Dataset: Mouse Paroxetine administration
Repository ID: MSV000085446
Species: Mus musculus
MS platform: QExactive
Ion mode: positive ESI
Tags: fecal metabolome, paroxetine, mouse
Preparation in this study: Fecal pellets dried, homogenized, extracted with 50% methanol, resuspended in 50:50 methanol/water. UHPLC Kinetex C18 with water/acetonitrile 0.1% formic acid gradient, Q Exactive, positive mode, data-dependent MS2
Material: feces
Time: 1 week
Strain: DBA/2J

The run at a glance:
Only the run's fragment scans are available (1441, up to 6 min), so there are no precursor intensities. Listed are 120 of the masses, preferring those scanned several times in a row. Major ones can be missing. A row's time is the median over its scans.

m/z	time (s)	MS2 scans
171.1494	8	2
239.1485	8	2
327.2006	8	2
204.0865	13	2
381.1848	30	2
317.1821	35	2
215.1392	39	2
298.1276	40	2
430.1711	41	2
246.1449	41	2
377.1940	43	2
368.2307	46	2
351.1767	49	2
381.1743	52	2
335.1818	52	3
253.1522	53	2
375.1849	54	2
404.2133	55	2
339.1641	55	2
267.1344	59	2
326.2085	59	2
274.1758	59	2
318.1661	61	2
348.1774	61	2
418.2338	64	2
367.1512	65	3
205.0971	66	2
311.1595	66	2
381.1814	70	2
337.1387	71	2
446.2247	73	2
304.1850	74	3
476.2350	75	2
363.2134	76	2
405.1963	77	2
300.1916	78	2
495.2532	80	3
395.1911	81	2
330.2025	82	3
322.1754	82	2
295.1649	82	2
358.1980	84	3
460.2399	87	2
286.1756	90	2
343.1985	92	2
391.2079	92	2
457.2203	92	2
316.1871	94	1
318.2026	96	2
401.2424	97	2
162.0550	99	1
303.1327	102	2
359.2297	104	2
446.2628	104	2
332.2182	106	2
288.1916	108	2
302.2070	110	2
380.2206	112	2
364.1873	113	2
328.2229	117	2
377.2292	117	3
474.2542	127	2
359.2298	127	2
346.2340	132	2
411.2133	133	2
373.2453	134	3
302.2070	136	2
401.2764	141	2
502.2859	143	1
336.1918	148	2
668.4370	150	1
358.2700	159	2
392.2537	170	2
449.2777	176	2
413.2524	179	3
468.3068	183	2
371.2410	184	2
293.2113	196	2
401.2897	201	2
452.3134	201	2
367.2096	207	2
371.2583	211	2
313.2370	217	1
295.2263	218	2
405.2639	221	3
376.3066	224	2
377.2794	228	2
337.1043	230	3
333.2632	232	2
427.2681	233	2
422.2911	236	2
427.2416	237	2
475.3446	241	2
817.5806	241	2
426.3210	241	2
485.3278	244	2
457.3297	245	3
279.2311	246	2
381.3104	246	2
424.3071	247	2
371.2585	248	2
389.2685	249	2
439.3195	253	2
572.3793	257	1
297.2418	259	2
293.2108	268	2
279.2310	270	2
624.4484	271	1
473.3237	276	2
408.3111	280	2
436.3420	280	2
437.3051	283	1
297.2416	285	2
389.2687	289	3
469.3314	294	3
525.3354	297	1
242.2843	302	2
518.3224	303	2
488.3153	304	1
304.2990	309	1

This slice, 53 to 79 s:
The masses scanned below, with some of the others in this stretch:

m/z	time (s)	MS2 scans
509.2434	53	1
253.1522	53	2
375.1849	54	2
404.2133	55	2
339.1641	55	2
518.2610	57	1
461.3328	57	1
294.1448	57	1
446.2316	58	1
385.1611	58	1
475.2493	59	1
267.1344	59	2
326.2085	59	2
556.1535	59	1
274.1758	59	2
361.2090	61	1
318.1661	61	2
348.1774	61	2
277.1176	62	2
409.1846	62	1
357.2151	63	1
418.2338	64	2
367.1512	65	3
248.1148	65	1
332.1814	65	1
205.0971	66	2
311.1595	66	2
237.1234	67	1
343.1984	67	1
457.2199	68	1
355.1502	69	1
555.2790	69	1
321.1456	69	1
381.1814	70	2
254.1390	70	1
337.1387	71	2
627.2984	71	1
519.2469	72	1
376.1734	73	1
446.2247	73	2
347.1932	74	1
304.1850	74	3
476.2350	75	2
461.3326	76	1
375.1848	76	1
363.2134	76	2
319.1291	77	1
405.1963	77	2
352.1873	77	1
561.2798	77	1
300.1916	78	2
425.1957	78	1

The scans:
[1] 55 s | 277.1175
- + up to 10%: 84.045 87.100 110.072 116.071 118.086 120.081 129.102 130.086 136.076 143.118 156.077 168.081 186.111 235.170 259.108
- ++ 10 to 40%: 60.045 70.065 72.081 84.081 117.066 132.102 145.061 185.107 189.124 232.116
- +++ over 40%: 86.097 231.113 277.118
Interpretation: Best ion formula, uncertain: C14H17N2O4+.
Peaks: 277.118 C14H17N2O4+ (precursor) | 259.108 C14H15N2O3+ | 231.113 C13H15N2O2+ | 185.107 C12H13N2+ | 168.081 C12H10N+ | 145.061 C5H9N2O3+ | 136.076 C8H10NO+ | 130.086 C6H12NO2+ | 129.102 C6H13N2O+ | 117.066 C4H9N2O2+ | 116.071 C5H10NO2+ | 86.097 C5H12N+ | 84.081 C5H10N+ | 84.045 C4H6NO+ | 72.081 C4H10N+ | 70.065 C4H8N+ | 60.045 C2H6NO+

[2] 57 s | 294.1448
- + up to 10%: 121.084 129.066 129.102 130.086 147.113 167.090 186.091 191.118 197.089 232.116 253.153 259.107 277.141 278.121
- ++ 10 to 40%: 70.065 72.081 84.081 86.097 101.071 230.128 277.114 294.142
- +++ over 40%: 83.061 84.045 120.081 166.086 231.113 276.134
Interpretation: Tentatively Gln-Phe, NC(=O)CCC(N)C(=O)NC(Cc1ccccc1)C(=O)O or a related isomer (C14H19N3O4, [M+H]+). Likely class: Carboxylic acids and derivatives.
Peaks: 294.142 C14H20N3O4+ (precursor) | 276.134 C14H18N3O3+ | 259.107 C14H15N2O3+ | 231.113 C13H15N2O2+ | 230.128 C13H16N3O+ | 191.118 C11H15N2O+ | 186.091 C12H12NO+ | 166.086 C9H12NO2+ | 147.113 C6H15N2O2+ | 130.086 C6H12NO2+ | 129.102 C6H13N2O+ | 129.066 C5H9N2O2+ | 101.071 C4H9N2O+ | 86.097 C5H12N+ | 84.081 C5H10N+ | 84.045 C4H6NO+ | 83.061 C4H7N2+ | 72.081 C4H10N+ | 70.065 C4H8N+

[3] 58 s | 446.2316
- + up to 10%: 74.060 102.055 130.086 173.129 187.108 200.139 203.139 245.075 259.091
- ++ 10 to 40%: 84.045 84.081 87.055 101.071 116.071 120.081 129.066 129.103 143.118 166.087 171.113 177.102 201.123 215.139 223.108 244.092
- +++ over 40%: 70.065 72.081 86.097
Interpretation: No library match. Formula candidates: C20H36N3O6S+ 0.33. Fragments with one fitting formula: 173.129 C8H17N2O2+, 143.118 C7H15N2O+, 130.086 C6H12NO2+, 129.103 C6H13N2O+, 129.066 C5H9N2O2+, 116.071 C5H10NO2+, 102.055 C4H8NO2+, 101.071 C4H9N2O+, 87.055 C3H7N2O+, 86.097 C5H12N+, 84.081 C5H10N+, 84.045 C4H6NO+, 74.060 C3H8NO+, 72.081 C4H10N+, 70.065 C4H8N+. Commonly read as 86.097 (leucine or isoleucine immonium), 84.081 (lysine or pipecolate immonium), 84.045 (glutamate or glutamine fragment), though other structures fit.

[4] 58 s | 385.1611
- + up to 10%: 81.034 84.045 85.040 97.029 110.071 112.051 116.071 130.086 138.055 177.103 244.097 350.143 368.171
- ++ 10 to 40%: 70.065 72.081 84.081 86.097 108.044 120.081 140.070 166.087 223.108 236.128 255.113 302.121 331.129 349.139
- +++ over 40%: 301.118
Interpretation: Ion C17H25N2O8+, likely [M+H]+ of C17H24N2O8; structure open. Likely class: Carboxylic acids and derivatives.
Peaks: 349.139 C17H21N2O6+ | 331.129 C17H19N2O5+ | 301.118 C16H17N2O4+ | 255.113 C15H15N2O2+ | 244.097 C14H14NO3+ | 236.128 C13H18NO3+ | 223.108 C11H15N2O3+ | 177.103 C10H13N2O+ | 166.087 C9H12NO2+ | 140.070 C7H10NO2+ | 138.055 C7H8NO2+ | 130.086 C6H12NO2+ | 116.071 C5H10NO2+ | 108.044 C6H6NO+ | 97.029 C5H5O2+ | 86.097 C5H12N+ | 85.040 C3H5N2O+ | 84.081 C5H10N+ | 84.045 C4H6NO+ | 81.034 C5H5O+ | 72.081 C4H10N+ | 70.065 C4H8N+
Structure candidates for C17H24N2O8 [M+H]+, most likely first: O=C(CNCC(=O)C(O)C(O)C(O)CO)NC(Cc1ccccc1)C(=O)O (in silico) (0.09) | O=C(CNCC1(O)OC(CO)C(O)C1O)NC(Cc1ccccc1)C(=O)O (in silico) (0.06) | none of these (0.85)

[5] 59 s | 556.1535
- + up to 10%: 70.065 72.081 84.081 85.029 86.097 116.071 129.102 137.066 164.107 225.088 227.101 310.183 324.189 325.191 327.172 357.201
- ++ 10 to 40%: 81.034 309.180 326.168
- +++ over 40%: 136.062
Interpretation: Ion C20H27N7O10P+, likely [M+H]+ of C20H26N7O10P; structure open.
Peaks: 309.180 C16H25N2O4+ | 164.107 C10H14NO+ | 136.062 C5H6N5+ | 86.097 C5H12N+ | 81.034 C5H5O+ | 72.081 C4H10N+ | 70.065 C4H8N+
Structure candidates for C20H26N7O10P [M+H]+, most likely first: Cc1cn(C2CC(OP(=O)(O)OCC3OC(n4cnc5c(N)ncnc54)CC3O)C(CO)O2)c(=O)[nH]c1=O (0.47) | Cc1cn(C2CC(O)C(COP(=O)(O)OC3CC(n4cnc5c(N)ncnc54)OC3CO)O2)c(=O)[nH]c1=O (0.10) | Cc1cn(C2CC(OP(=O)(O)OC3CC(n4cnc5c(N)ncnc54)OC3CO)C(CO)O2)c(=O)[nH]c1=O (in silico) (0.03) | none of these (0.40)

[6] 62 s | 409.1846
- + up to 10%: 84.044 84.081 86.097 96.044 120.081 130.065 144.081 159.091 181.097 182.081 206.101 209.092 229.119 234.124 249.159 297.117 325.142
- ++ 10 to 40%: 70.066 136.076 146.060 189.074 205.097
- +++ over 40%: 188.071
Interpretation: Ion formula C22H25N4O4+; adduct and structure open. Likely class: Indoles and derivatives.
Peaks: 234.124 C12H16N3O2+ | 205.097 C11H13N2O2+ | 188.071 C11H10NO2+ | 182.081 C9H12NO3+ | 146.060 C9H8NO+ | 136.076 C8H10NO+ | 86.097 C5H12N+ | 84.081 C5H10N+ | 70.066 C4H8N+

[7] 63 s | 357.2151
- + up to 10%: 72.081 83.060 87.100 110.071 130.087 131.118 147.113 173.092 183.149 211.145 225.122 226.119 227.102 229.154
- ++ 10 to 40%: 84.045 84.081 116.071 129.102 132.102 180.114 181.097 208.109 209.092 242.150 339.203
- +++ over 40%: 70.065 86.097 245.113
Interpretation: Ion C16H29N4O5+, likely [M+H]+ of C16H28N4O5; structure open.
Peaks: 339.203 C16H27N4O4+ | 245.113 C10H17N2O5+ | 242.150 C11H20N3O3+ | 229.154 C11H21N2O3+ | 227.102 C10H15N2O4+ | 226.119 C10H16N3O3+ | 211.145 C11H19N2O2+ | 209.092 C10H13N2O3+ | 183.149 C10H19N2O+ | 181.097 C9H13N2O2+ | 180.114 C9H14N3O+ | 173.092 C7H13N2O3+ | 147.113 C6H15N2O2+ | 132.102 C6H14NO2+ | 131.118 C6H15N2O+ | 130.087 C6H12NO2+ | 129.102 C6H13N2O+ | 116.071 C5H10NO2+ | 110.071 C5H8N3+ | 86.097 C5H12N+ | 84.081 C5H10N+ | 84.045 C4H6NO+ | 83.060 C4H7N2+ | 72.081 C4H10N+ | 70.065 C4H8N+

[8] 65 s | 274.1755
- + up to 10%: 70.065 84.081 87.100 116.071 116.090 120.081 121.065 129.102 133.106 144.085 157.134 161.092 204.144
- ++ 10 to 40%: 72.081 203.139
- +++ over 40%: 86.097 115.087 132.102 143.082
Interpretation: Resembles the [M+H]+ spectrum of Ala-Ala-Ala (CC(N)C(=O)NC(C)C(=O)NC(C)C(=O)O, m/z 232.1292); the precursor differs by +C3H6. Ion C12H24N3O4+, neutral C12H23N3O4. The scaffold is a hypothesis.
Peaks: 203.139 C9H19N2O3+ | 161.092 C6H13N2O3+ | 157.134 C8H17N2O+ | 143.082 C6H11N2O2+ | 132.102 C6H14NO2+ | 115.087 C5H11N2O+

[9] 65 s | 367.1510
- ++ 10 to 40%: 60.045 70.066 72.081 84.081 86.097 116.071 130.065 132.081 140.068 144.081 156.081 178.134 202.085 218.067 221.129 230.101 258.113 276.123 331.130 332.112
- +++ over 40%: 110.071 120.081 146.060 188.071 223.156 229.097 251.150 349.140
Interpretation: Ion C17H23N2O7+, likely [M+H]+ of C17H22N2O7; structure open.
Peaks: 349.140 C17H21N2O6+ | 332.112 C17H18NO6+ | 331.130 C17H19N2O5+ | 276.123 C15H18NO4+ | 258.113 C15H16NO3+ | 229.097 C13H13N2O2+ | 221.129 C12H17N2O2+ | 218.067 C8H12NO6+ | 202.085 C12H12NO2+ | 188.071 C11H10NO2+ | 156.081 C11H10N+ | 146.060 C9H8NO+ | 144.081 C10H10N+ | 132.081 C9H10N+ | 130.065 C9H8N+ | 116.071 C5H10NO2+ | 86.097 C5H12N+ | 84.081 C5H10N+ | 72.081 C4H10N+ | 70.066 C4H8N+ | 60.045 C2H6NO+
Structure candidates for C17H22N2O7 [M+H]+, most likely first: 1-beta-D-Glucopyranosyl-L-tryptophan, NC(Cc1cn(C2OC(CO)C(O)C(O)C2O)c2ccccc12)C(=O)O (0.09) | Tryptophan 2-C-mannoside, NC(Cc1c(C2OC(CO)C(O)C(O)C2O)[nH]c2ccccc12)C(=O)O (0.06) | none of these (0.85)

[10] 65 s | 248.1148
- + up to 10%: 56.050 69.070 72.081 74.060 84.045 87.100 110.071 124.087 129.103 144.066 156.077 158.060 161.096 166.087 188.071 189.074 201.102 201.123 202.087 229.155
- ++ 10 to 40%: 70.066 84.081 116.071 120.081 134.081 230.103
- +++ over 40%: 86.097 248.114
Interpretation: Ion C11H14N5O2+, likely [M+H]+ of C11H13N5O2; structure open.

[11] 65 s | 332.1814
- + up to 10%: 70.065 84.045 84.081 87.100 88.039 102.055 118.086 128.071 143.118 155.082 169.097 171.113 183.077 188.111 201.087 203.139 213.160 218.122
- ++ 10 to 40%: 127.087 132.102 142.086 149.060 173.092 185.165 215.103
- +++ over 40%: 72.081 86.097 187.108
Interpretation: Ion C14H26N3O6+, likely [M+H]+ of C14H25N3O6; structure open.
Peaks: 215.103 C9H15N2O4+ | 213.160 C11H21N2O2+ | 203.139 C9H19N2O3+ | 201.087 C8H13N2O4+ | 187.108 C8H15N2O3+ | 185.165 C10H21N2O+ | 173.092 C7H13N2O3+ | 169.097 C8H13N2O2+ | 155.082 C7H11N2O2+ | 149.060 C9H9O2+ | 143.118 C7H15N2O+ | 142.086 C7H12NO2+ | 132.102 C6H14NO2+ | 127.087 C6H11N2O+ | 118.086 C5H12NO2+ | 102.055 C4H8NO2+ | 86.097 C5H12N+ | 84.081 C5H10N+ | 72.081 C4H10N+ | 70.065 C4H8N+

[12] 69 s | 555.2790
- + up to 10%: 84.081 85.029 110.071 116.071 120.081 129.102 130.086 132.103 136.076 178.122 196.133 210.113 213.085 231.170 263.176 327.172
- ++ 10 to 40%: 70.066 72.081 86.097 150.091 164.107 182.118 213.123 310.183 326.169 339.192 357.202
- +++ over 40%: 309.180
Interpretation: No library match. Formula: undetermined. Fragments with one fitting formula: 164.107 C10H14NO+, 150.091 C9H12NO+, 116.071 C5H10NO2+, 110.071 C5H8N3+, 86.097 C5H12N+, 84.081 C5H10N+, 72.081 C4H10N+, 70.066 C4H8N+. Commonly read as 86.097 (leucine or isoleucine immonium), 70.066 (proline immonium), though other structures fit.

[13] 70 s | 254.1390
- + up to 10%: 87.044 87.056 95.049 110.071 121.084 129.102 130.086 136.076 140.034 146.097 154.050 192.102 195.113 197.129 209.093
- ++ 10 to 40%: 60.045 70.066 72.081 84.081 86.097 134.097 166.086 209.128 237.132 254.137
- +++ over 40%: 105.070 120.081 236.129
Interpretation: Ion C13H20NO4+, likely [M+H]+ of C13H19NO4; structure open.
Peaks: 254.137 C13H20NO4+ (precursor) | 236.129 C13H18NO3+ | 192.102 C11H14NO2+ | 166.086 C9H12NO2+ | 154.050 C7H8NO3+ | 146.097 C10H12N+ | 140.034 C6H6NO3+ | 136.076 C8H10NO+ | 134.097 C9H12N+ | 130.086 C6H12NO2+ | 105.070 C8H9+ | 95.049 C6H7O+ | 87.044 C4H7O2+ | 86.097 C5H12N+ | 84.081 C5H10N+ | 72.081 C4H10N+ | 70.066 C4H8N+ | 60.045 C2H6NO+

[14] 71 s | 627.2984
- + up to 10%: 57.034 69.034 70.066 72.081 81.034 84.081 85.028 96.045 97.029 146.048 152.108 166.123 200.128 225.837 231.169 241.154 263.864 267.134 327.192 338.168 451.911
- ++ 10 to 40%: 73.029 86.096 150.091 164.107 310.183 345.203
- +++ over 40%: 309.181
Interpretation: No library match. Formula: undetermined. Fragments with one fitting formula: 166.123 C10H16NO+, 164.107 C10H14NO+, 97.029 C5H5O2+, 86.096 C5H12N+, 84.081 C5H10N+, 81.034 C5H5O+, 73.029 C3H5O2+, 72.081 C4H10N+, 70.066 C4H8N+, 69.034 C4H5O+, 57.034 C3H5O+. Commonly read as 86.096 (leucine or isoleucine immonium), though other structures fit.

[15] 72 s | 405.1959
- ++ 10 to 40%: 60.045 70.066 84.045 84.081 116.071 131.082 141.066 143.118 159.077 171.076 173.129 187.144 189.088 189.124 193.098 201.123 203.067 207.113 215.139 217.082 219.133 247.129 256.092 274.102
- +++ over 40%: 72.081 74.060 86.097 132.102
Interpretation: Ion C16H29N4O8+, likely [M+H]+ of C16H28N4O8; structure open. Likely class: Polypeptides.
Peaks: 256.092 C10H14N3O5+ | 247.129 C10H19N2O5+ | 219.133 C9H19N2O4+ | 217.082 C8H13N2O5+ | 215.139 C10H19N2O3+ | 207.113 C11H15N2O2+ | 203.067 C7H11N2O5+ | 201.123 C9H17N2O3+ | 193.098 C10H13N2O2+ | 189.124 C8H17N2O3+ | 189.088 C7H13N2O4+ | 187.144 C9H19N2O2+ | 173.129 C8H17N2O2+ | 171.076 C7H11N2O3+ | 159.077 C6H11N2O3+ | 143.118 C7H15N2O+ | 141.066 C6H9N2O2+ | 132.102 C6H14NO2+ | 131.082 C5H11N2O2+ | 116.071 C5H10NO2+ | 86.097 C5H12N+ | 84.081 C5H10N+ | 84.045 C4H6NO+ | 74.060 C3H8NO+ | 72.081 C4H10N+ | 70.066 C4H8N+ | 60.045 C2H6NO+

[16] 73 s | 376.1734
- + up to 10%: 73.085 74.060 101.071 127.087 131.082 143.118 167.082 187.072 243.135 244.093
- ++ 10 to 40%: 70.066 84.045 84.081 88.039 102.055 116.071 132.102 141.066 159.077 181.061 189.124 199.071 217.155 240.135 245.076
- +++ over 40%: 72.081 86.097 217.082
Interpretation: Ion C15H26N3O8+, likely [M+H]+ of C15H25N3O8; structure open.
Peaks: 245.076 C9H13N2O6+ | 244.093 C9H14N3O5+ | 243.135 C11H19N2O4+ | 240.135 C11H18N3O3+ | 217.155 C10H21N2O3+ | 217.082 C8H13N2O5+ | 199.071 C8H11N2O4+ | 189.124 C8H17N2O3+ | 187.072 C7H11N2O4+ | 181.061 C8H9N2O3+ | 167.082 C8H11N2O2+ | 159.077 C6H11N2O3+ | 143.118 C7H15N2O+ | 141.066 C6H9N2O2+ | 132.102 C6H14NO2+ | 131.082 C5H11N2O2+ | 127.087 C6H11N2O+ | 116.071 C5H10NO2+ | 102.055 C4H8NO2+ | 101.071 C4H9N2O+ | 88.039 C3H6NO2+ | 86.097 C5H12N+ | 84.081 C5H10N+ | 84.045 C4H6NO+ | 74.060 C3H8NO+ | 72.081 C4H10N+ | 70.066 C4H8N+

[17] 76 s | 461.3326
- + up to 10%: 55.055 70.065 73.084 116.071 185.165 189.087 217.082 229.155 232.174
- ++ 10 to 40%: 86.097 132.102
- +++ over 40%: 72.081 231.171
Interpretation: Ion formula C22H45N4O6+; adduct and structure open. Likely class: Carboxylic acids and derivatives.
Peaks: 231.171 C11H23N2O3+ | 132.102 C6H14NO2+ | 116.071 C5H10NO2+ | 86.097 C5H12N+ | 72.081 C4H10N+
Structure candidates for C11H22N2O3 [2M+H]+, most likely first: ValylIsoleucine, CCC(C)C(NC(=O)C(N)C(C)C)C(=O)O (0.19) | Valylleucine, CC(C)CC(NC(=O)C(N)C(C)C)C(=O)O (0.12) | none of these (0.69)

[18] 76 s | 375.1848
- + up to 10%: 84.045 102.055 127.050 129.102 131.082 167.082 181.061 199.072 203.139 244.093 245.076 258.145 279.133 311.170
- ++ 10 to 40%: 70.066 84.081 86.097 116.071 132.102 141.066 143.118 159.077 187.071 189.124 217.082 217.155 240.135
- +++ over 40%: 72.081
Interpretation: Ion C15H27N4O7+, likely [M+H]+ of C15H26N4O7; structure open. Likely class: Polypeptides.
Peaks: 311.170 C14H23N4O4+ | 279.133 C14H19N2O4+ | 258.145 C11H20N3O4+ | 245.076 C9H13N2O6+ | 244.093 C9H14N3O5+ | 240.135 C11H18N3O3+ | 217.155 C10H21N2O3+ | 217.082 C8H13N2O5+ | 203.139 C9H19N2O3+ | 199.072 C8H11N2O4+ | 189.124 C8H17N2O3+ | 187.071 C7H11N2O4+ | 181.061 C8H9N2O3+ | 167.082 C8H11N2O2+ | 159.077 C6H11N2O3+ | 143.118 C7H15N2O+ | 141.066 C6H9N2O2+ | 132.102 C6H14NO2+ | 131.082 C5H11N2O2+ | 129.102 C6H13N2O+ | 127.050 C5H7N2O2+ | 116.071 C5H10NO2+ | 102.055 C4H8NO2+ | 86.097 C5H12N+ | 84.081 C5H10N+ | 84.045 C4H6NO+ | 72.081 C4H10N+ | 70.066 C4H8N+

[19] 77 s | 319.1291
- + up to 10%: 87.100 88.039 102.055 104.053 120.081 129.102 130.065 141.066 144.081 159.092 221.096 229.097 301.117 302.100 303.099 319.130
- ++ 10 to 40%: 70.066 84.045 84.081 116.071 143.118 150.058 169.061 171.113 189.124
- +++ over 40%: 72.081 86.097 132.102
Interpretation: Best ion formula, uncertain: C16H19N2O5+. Another ion of the same compound would help confirm this.
Peaks: 319.130 C16H19N2O5+ (precursor) | 303.099 C15H15N2O5+ | 301.117 C16H17N2O4+ | 229.097 C13H13N2O2+ | 171.113 C8H15N2O2+ | 169.061 C7H9N2O3+ | 159.092 C10H11N2+ | 144.081 C10H10N+ | 141.066 C6H9N2O2+ | 132.102 C6H14NO2+ | 130.065 C9H8N+ | 129.102 C6H13N2O+ | 116.071 C5H10NO2+ | 102.055 C4H8NO2+ | 88.039 C3H6NO2+ | 86.097 C5H12N+ | 84.081 C5H10N+ | 84.045 C4H6NO+ | 72.081 C4H10N+ | 70.066 C4H8N+

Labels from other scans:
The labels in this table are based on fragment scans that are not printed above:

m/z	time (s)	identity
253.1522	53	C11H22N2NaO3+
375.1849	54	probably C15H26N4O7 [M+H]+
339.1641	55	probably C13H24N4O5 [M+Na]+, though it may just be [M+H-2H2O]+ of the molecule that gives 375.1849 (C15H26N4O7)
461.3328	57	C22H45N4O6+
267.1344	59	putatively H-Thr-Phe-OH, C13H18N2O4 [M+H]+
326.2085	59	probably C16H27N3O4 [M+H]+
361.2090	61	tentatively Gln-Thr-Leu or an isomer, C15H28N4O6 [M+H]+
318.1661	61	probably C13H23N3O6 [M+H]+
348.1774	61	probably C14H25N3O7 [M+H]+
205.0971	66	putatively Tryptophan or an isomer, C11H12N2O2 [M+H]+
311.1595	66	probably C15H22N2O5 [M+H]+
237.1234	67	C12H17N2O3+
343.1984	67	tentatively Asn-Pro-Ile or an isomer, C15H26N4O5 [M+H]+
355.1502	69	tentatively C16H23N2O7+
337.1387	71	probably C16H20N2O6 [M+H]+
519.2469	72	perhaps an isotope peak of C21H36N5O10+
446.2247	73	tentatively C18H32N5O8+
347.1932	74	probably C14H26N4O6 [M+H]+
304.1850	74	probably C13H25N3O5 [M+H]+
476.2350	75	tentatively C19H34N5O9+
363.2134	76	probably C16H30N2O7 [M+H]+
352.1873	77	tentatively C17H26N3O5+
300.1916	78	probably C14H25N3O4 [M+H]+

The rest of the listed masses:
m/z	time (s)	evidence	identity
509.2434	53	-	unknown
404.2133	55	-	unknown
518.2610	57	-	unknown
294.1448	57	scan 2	tentatively Gln-Phe or an isomer, C14H19N3O4 [M+H]+
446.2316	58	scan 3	unknown
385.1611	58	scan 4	probably C17H24N2O8 [M+H]+
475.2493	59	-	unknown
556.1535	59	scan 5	probably C20H26N7O10P [M+H]+
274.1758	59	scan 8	probably C12H23N3O4 [M+H]+
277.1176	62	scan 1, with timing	probably [M+H-NH3]+ of the molecule that gives 294.1448 (tentatively Gln-Phe or an isomer)
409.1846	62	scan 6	C22H25N4O4+
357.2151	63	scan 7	probably C16H28N4O5 [M+H]+
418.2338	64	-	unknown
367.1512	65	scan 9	probably C17H22N2O7 [M+H]+
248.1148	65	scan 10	probably C11H13N5O2 [M+H]+
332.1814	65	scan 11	probably C14H25N3O6 [M+H]+
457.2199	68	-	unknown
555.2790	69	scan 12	unknown
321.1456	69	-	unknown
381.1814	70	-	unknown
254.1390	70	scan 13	probably C13H19NO4 [M+H]+
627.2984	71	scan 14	unknown
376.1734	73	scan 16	probably C15H25N3O8 [M+H]+
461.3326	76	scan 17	C22H45N4O6+
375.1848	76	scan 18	probably C15H26N4O7 [M+H]+
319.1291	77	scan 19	tentatively C16H19N2O5+
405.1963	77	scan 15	probably C16H28N4O8 [M+H]+
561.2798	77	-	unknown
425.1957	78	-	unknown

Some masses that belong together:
- At 57 s, 2 masses probably come from one molecule, tentatively Gln-Phe or an isomer (C14H19N3O4): 294.1448 [M+H]+ and 277.1176 [M+H-NH3]+.